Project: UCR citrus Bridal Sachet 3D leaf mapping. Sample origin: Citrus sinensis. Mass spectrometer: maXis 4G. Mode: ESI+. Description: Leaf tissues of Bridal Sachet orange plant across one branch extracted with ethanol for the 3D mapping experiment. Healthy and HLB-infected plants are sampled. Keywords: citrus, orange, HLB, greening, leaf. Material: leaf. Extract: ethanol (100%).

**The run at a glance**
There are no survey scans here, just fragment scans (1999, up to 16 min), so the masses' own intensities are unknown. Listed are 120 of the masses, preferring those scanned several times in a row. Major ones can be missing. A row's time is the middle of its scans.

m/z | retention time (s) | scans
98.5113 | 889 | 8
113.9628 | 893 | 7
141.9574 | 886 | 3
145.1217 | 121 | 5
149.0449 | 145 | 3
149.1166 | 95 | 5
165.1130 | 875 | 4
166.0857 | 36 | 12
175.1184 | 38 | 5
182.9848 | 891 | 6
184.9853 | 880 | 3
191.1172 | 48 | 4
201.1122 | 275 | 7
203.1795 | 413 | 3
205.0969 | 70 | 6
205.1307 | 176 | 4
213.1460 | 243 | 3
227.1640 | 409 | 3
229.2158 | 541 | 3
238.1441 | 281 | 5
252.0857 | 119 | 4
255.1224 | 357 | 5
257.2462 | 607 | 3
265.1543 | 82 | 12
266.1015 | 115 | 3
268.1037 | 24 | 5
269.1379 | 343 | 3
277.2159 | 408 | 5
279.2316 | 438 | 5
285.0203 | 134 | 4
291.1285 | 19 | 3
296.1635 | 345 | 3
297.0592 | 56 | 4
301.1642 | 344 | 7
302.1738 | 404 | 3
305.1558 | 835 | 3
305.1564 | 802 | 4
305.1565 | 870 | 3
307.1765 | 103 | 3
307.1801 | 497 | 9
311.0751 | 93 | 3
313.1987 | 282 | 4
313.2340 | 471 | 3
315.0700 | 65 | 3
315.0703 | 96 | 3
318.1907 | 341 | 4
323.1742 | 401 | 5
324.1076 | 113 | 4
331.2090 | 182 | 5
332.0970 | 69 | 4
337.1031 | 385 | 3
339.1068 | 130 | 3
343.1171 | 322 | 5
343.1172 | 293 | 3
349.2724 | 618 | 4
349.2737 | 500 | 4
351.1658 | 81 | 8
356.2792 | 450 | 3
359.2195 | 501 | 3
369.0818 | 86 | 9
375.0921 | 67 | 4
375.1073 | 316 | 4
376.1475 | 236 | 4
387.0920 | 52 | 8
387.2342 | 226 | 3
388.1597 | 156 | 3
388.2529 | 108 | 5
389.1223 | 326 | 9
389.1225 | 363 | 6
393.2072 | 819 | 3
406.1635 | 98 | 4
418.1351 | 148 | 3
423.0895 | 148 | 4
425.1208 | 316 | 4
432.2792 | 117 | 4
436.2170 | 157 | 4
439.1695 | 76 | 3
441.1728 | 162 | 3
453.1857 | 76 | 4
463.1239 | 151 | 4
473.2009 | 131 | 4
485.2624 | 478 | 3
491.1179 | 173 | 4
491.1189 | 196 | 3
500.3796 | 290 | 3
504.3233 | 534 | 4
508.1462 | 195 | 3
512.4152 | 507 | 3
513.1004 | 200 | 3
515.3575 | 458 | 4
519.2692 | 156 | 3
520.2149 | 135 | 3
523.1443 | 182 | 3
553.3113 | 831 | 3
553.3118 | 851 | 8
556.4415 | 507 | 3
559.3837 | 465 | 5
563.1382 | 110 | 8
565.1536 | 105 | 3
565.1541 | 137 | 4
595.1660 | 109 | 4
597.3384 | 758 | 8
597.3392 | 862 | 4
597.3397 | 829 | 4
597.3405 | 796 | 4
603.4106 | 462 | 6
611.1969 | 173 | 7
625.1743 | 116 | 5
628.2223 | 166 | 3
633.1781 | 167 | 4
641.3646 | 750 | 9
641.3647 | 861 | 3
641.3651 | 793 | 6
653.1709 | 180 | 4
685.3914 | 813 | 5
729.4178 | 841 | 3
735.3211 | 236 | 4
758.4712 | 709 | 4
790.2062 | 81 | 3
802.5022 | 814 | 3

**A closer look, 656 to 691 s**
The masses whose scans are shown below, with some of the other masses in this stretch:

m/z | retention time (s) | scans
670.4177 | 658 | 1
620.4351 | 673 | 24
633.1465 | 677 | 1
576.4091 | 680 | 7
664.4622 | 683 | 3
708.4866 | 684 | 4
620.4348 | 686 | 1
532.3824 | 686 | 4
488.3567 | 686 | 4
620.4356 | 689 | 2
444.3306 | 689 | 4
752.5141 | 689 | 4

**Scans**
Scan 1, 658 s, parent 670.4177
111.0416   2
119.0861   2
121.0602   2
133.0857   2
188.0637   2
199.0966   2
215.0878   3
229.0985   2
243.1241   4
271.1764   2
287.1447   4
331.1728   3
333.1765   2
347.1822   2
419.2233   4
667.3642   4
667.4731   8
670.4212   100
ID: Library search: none. Formula: undetermined. Small ions: 119.0861 C9H11+.

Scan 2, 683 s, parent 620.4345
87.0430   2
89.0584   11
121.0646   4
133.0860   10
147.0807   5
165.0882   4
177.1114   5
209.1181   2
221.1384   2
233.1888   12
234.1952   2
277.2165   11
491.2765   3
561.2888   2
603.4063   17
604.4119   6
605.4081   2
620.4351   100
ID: Tentatively Igepal CA, CC(C)(C)CC(C)(C)c1ccc(OCCOCCOCCOCCOCCOCCOCCOCCOCCO)cc1 (C32H58O10, [M+NH4]+). Estimated probability 0.57. Class: Benzene and substituted derivatives.
Peak assignments:
620.4351 C32H62NO10+ precursor
603.4063 C32H59O10+ (loss of NH3)
277.2165 C18H29O2+
233.1888 C16H25O+
221.1384 C10H21O5+
209.1181 C12H17O3+
177.1114 C8H17O4+
147.0807 C10H11O+
133.0860 C6H13O3+
121.0646 C8H9O+
87.0430 C4H7O2+
Structure candidates for C32H58O10 [M+NH4]+, most likely first:
Igepal CA, CC(C)(C)CC(C)(C)c1ccc(OCCOCCOCCOCCOCCOCCOCCOCCOCCO)cc1 57%
CCCCCCCCc1ccc(OCCOCCOCCOCCOCCOCCOCCOCCOCCO)cc1 13%
none of these 30%

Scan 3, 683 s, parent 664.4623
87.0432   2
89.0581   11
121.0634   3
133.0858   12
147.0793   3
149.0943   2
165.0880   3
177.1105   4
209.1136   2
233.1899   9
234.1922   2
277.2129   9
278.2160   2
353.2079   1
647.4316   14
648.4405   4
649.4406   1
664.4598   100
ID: Best ion formula, uncertain: C34H66NO11+. This ion alone may not settle the call. Estimated probability 0.71.
Peak assignments:
664.4598 C34H66NO11+ precursor
647.4316 C34H63O11+ (loss of NH3)
233.1899 C16H25O+
147.0793 C10H11O+
133.0858 C6H13O3+
87.0432 C4H7O2+

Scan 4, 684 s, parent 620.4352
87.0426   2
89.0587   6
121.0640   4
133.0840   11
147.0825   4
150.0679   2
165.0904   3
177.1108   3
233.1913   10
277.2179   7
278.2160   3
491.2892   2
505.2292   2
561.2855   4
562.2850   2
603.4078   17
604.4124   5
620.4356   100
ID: Ion formula C32H62NO10+; adduct and structure open. This scan alone may not settle the call.

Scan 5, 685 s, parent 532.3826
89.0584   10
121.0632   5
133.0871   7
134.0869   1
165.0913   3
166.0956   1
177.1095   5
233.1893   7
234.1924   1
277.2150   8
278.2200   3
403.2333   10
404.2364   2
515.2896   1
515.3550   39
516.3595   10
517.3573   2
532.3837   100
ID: Tentatively CC(C)(C)CC(C)(C)c1ccc(OCCOCCOCCOCCOCCOCCOCCO)cc1 (C28H50O8, [M+NH4]+). This scan alone may not settle the call. Estimated probability 0.66.
Peak assignments:
532.3837 C28H54NO8+ precursor
515.3550 C28H51O8+ (loss of NH3)
403.2333 C20H35O8+
277.2150 C18H29O2+
233.1893 C16H25O+
165.0913 C10H13O2+
Structure candidates for C28H50O8 [M+NH4]+, most likely first:
CC(C)(C)CC(C)(C)c1ccc(OCCOCCOCCOCCOCCOCCOCCO)cc1 66%
CCCCCC(C)(C)c1ccc(OCCOCCOCCOCCOCCOCCOCCO)cc1 4%
none of these 30%

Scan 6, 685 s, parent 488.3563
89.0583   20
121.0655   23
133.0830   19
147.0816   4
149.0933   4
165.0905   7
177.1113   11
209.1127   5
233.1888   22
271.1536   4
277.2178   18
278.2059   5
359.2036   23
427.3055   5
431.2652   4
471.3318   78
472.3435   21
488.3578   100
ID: Likely CC(C)(C)CC(C)(C)c1ccc(OCCOCCOCCOCCOCCOCCO)cc1 (C26H46O7, [M+NH4]+). Estimated probability 0.73. Class: Benzene and substituted derivatives. This scan alone may not settle the call.
Peak assignments:
488.3578 C26H50NO7+ precursor
471.3318 C26H47O7+ (loss of NH3)
427.3055 C24H43O6+ from *OCCOCCOCCOCCOCCOc1ccc(C(C)(C)CC(C)(C)C)cc1
359.2036 C18H31O7+ from *c1ccc(OCCOCCOCCOCCOCCOCCO)cc1
271.1536 C14H23O5+
233.1888 C16H25O+ from *CCOc1ccc(C(C)(C)CC(C)(C)C)cc1
165.0905 C10H13O2+
121.0655 C8H9O+
Structure candidates for C26H46O7 [M+NH4]+, most likely first:
CC(C)(C)CC(C)(C)c1ccc(OCCOCCOCCOCCOCCOCCO)cc1 73%
none of these 27%

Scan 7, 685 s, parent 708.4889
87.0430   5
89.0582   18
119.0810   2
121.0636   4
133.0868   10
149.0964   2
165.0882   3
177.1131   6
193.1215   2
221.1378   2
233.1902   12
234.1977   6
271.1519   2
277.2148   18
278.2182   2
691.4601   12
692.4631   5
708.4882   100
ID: C36H70NO12+; most likely C36H66O12 as [M+NH4]+. No structure assigned. This scan alone may not settle the call. Estimated probability 0.91.
Peak assignments:
708.4882 C36H70NO12+ precursor
691.4601 C36H67O12+ (loss of NH3)
277.2148 C18H29O2+
271.1519 C14H23O5+
234.1977 C16H26O+•
233.1902 C16H25O+
221.1378 C10H21O5+
193.1215 C12H17O2+
177.1131 C8H17O4+
149.0964 C10H13O+
133.0868 C6H13O3+
121.0636 C8H9O+
87.0430 C4H7O2+
Structure candidates for C36H66O12 [M+NH4]+, most likely first:
Octoxynol-11, CC(C)(C)CC(C)(C)c1ccc(OCCOCCOCCOCCOCCOCCOCCOCCOCCOCCOCCO)cc1 46%
CCCCCCCCc1ccc(OCCOCCOCCOCCOCCOCCOCCOCCOCCOCCOCCO)cc1 10%
none of these 44%

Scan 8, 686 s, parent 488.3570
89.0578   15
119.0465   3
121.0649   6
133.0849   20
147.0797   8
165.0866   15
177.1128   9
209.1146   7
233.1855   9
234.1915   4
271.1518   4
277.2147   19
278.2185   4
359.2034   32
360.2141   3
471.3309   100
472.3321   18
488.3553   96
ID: Likely CC(C)(C)CC(C)(C)c1ccc(OCCOCCOCCOCCOCCOCCO)cc1 (C26H46O7, [M+NH4]+). This scan alone may not settle the call. Estimated probability 0.73.
Peak assignments:
488.3553 C26H50NO7+ precursor
471.3309 C26H47O7+ (loss of NH3)
147.0797 C10H11O+
121.0649 C8H9O+
Structure candidates for C26H46O7 [M+NH4]+, most likely first:
CC(C)(C)CC(C)(C)c1ccc(OCCOCCOCCOCCOCCOCCO)cc1 73%
none of these 27%

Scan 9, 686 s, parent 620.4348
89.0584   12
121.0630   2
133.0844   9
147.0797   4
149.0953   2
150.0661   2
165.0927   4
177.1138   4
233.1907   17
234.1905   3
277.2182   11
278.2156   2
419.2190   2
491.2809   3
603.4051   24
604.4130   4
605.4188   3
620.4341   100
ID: Ion formula C32H62NO10+; adduct and structure open. This scan alone may not settle the call.

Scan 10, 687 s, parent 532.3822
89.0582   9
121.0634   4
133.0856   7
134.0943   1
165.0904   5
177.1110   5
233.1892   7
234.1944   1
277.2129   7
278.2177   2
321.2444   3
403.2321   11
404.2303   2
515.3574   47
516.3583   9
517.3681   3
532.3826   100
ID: Likely CC(C)(C)CC(C)(C)c1ccc(OCCOCCOCCOCCOCCOCCOCCO)cc1 (C28H50O8, [M+NH4]+). Estimated probability 0.76.
Peak assignments:
532.3826 C28H54NO8+ precursor
515.3574 C28H51O8+ (loss of NH3)
403.2321 C20H35O8+ from *c1ccc(OCCOCCOCCOCCOCCOCCOCCO)cc1
233.1892 C16H25O+ from *CCOc1ccc(C(C)(C)CC(C)(C)C)cc1
165.0904 C10H13O2+
Structure candidates for C28H50O8 [M+NH4]+, most likely first:
CC(C)(C)CC(C)(C)c1ccc(OCCOCCOCCOCCOCCOCCOCCO)cc1 76%
CCCCCC(C)(C)c1ccc(OCCOCCOCCOCCOCCOCCOCCO)cc1 4%
none of these 20%

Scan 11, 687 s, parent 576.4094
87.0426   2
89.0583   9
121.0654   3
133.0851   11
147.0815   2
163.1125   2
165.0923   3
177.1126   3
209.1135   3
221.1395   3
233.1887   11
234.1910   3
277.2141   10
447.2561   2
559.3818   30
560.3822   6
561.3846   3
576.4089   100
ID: Likely Anapoe-X-114, CC(C)(C)CC(C)(C)c1ccc(OCCOCCOCCOCCOCCOCCOCCOCCO)cc1 (C30H54O9, [M+NH4]+). Estimated probability 0.74.
Peak assignments:
576.4089 C30H58NO9+ precursor
559.3818 C30H55O9+ (loss of NH3)
447.2561 C22H39O9+ from *c1ccc(OCCOCCOCCOCCOCCOCCOCCOCCO)cc1
277.2141 C18H29O2+ from *CCOCCOc1ccc(C(C)(C)CC(C)(C)C)cc1
233.1887 C16H25O+ from *CCOc1ccc(C(C)(C)CC(C)(C)C)cc1
221.1395 C10H21O5+ from *CCOCCOCCOCCOCCO
177.1126 C8H17O4+ from *CCOCCOCCOCCO
163.1125 C11H15O+
133.0851 C6H13O3+ from *CCOCCOCCO
121.0654 C8H9O+
Structure candidates for C30H54O9 [M+NH4]+, most likely first:
Anapoe-X-114, CC(C)(C)CC(C)(C)c1ccc(OCCOCCOCCOCCOCCOCCOCCOCCO)cc1 74%
CCCCCCCCc1ccc(OCCOCCOCCOCCOCCOCCOCCOCCO)cc1 4%
none of these 22%

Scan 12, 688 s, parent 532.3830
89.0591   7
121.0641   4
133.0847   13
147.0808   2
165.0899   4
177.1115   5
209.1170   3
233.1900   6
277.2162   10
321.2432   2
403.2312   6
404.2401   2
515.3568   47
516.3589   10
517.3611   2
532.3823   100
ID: Likely CC(C)(C)CC(C)(C)c1ccc(OCCOCCOCCOCCOCCOCCOCCO)cc1 (C28H50O8, [M+NH4]+). Estimated probability 0.76. Class: Benzene and substituted derivatives.
Peak assignments:
532.3823 C28H54NO8+ precursor
515.3568 C28H51O8+ (loss of NH3)
403.2312 C20H35O8+ from *c1ccc(OCCOCCOCCOCCOCCOCCOCCO)cc1
277.2162 C18H29O2+ from *CCOCCOc1ccc(C(C)(C)CC(C)(C)C)cc1
233.1900 C16H25O+ from *CCOc1ccc(C(C)(C)CC(C)(C)C)cc1
209.1170 C12H17O3+
165.0899 C10H13O2+
147.0808 C10H11O+
121.0641 C8H9O+
Structure candidates for C28H50O8 [M+NH4]+, most likely first:
CC(C)(C)CC(C)(C)c1ccc(OCCOCCOCCOCCOCCOCCOCCO)cc1 76%
CCCCCC(C)(C)c1ccc(OCCOCCOCCOCCOCCOCCOCCO)cc1 4%
none of these 20%

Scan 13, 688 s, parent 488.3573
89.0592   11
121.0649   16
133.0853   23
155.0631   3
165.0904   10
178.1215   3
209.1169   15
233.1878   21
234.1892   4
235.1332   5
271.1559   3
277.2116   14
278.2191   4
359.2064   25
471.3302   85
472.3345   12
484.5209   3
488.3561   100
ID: Likely CC(C)(C)CC(C)(C)c1ccc(OCCOCCOCCOCCOCCOCCO)cc1 (C26H46O7, [M+NH4]+). Estimated probability 0.75.
Peak assignments:
488.3561 C26H50NO7+ precursor
471.3302 C26H47O7+ (loss of NH3)
359.2064 C18H31O7+ from *c1ccc(OCCOCCOCCOCCOCCOCCO)cc1
235.1332 C14H19O3+
209.1169 C12H17O3+
165.0904 C10H13O2+
121.0649 C8H9O+
Structure candidates for C26H46O7 [M+NH4]+, most likely first:
CC(C)(C)CC(C)(C)c1ccc(OCCOCCOCCOCCOCCOCCO)cc1 75%
none of these 25%

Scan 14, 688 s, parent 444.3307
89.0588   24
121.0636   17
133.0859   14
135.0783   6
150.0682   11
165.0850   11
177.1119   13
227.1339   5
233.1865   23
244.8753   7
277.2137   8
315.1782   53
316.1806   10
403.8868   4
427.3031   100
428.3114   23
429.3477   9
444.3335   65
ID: Likely CC(C)(C)CC(C)(C)c1ccc(OCCOCCOCCOCCOCCO)cc1 (C24H42O6, [M+NH4]+). Estimated probability 0.73.
Peak assignments:
444.3335 C24H46NO6+ precursor
427.3031 C24H43O6+ (loss of NH3)
315.1782 C16H27O6+ from *c1ccc(OCCOCCOCCOCCOCCO)cc1
150.0682 C9H10O2+•
121.0636 C8H9O+
Structure candidates for C24H42O6 [M+NH4]+, most likely first:
CC(C)(C)CC(C)(C)c1ccc(OCCOCCOCCOCCOCCO)cc1 73%
CCCCCC(C)(C)c1ccc(OCCOCCOCCOCCOCCO)cc1 5%
none of these 22%

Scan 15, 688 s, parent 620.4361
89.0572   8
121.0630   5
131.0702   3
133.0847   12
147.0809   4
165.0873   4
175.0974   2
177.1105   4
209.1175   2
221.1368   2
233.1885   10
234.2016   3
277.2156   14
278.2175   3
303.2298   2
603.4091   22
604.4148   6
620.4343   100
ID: Tentatively Igepal CA, CC(C)(C)CC(C)(C)c1ccc(OCCOCCOCCOCCOCCOCCOCCOCCOCCO)cc1 (C32H58O10, [M+NH4]+). Estimated probability 0.56.
Peak assignments:
620.4343 C32H62NO10+ precursor
603.4091 C32H59O10+ (loss of NH3)
303.2298 C20H31O2+
277.2156 C18H29O2+
233.1885 C16H25O+
221.1368 C10H21O5+
209.1175 C12H17O3+
175.0974 C8H15O4+
147.0809 C10H11O+
133.0847 C6H13O3+
131.0702 C6H11O3+
Structure candidates for C32H58O10 [M+NH4]+, most likely first:
Igepal CA, CC(C)(C)CC(C)(C)c1ccc(OCCOCCOCCOCCOCCOCCOCCOCCOCCO)cc1 56%
CCCCCCCCc1ccc(OCCOCCOCCOCCOCCOCCOCCOCCOCCO)cc1 13%
none of these 31%

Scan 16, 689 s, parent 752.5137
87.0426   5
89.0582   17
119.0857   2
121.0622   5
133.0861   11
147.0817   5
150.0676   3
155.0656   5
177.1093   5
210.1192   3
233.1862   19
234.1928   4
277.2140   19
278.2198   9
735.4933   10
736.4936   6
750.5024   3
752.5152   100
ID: Best ion formula, uncertain: C38H74NO13+. This scan alone may not settle the call.

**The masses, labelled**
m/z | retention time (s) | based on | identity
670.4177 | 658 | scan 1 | unknown
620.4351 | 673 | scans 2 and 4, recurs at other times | tentatively Igepal CA, C32H58O10 [M+NH4]+, usually a lab contaminant (perhaps background, or a peak's tail)
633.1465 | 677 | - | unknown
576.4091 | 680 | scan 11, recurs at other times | likely Anapoe-X-114, C30H54O9 [M+NH4]+, usually a lab contaminant (perhaps background, or a peak's tail)
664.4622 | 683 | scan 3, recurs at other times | tentatively C34H66NO11+ (perhaps background, or a peak's tail)
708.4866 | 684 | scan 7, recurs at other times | probably C36H66O12 [M+NH4]+ (perhaps background, or a peak's tail)
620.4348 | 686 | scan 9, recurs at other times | probably C32H62NO10+ (perhaps background, or a peak's tail)
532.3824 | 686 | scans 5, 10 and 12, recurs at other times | likely CC(C)(C)CC(C)(C)c1ccc(OCCOCCOCCOCCOCCOCCOCCO)cc1, C28H50O8 [M+NH4]+, usually a lab contaminant (perhaps background, or a peak's tail)
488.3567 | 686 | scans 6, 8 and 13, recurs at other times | likely CC(C)(C)CC(C)(C)c1ccc(OCCOCCOCCOCCOCCOCCO)cc1, C26H46O7 [M+NH4]+, usually a lab contaminant (perhaps background, or a peak's tail)
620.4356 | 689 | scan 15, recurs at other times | tentatively Igepal CA, C32H58O10 [M+NH4]+, usually a lab contaminant (perhaps background, or a peak's tail)
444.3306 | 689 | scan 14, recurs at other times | likely CC(C)(C)CC(C)(C)c1ccc(OCCOCCOCCOCCOCCO)cc1, C24H42O6 [M+NH4]+, usually a lab contaminant (perhaps background, or a peak's tail)
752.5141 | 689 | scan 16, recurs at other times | tentatively C38H74NO13+ (perhaps background, or a peak's tail)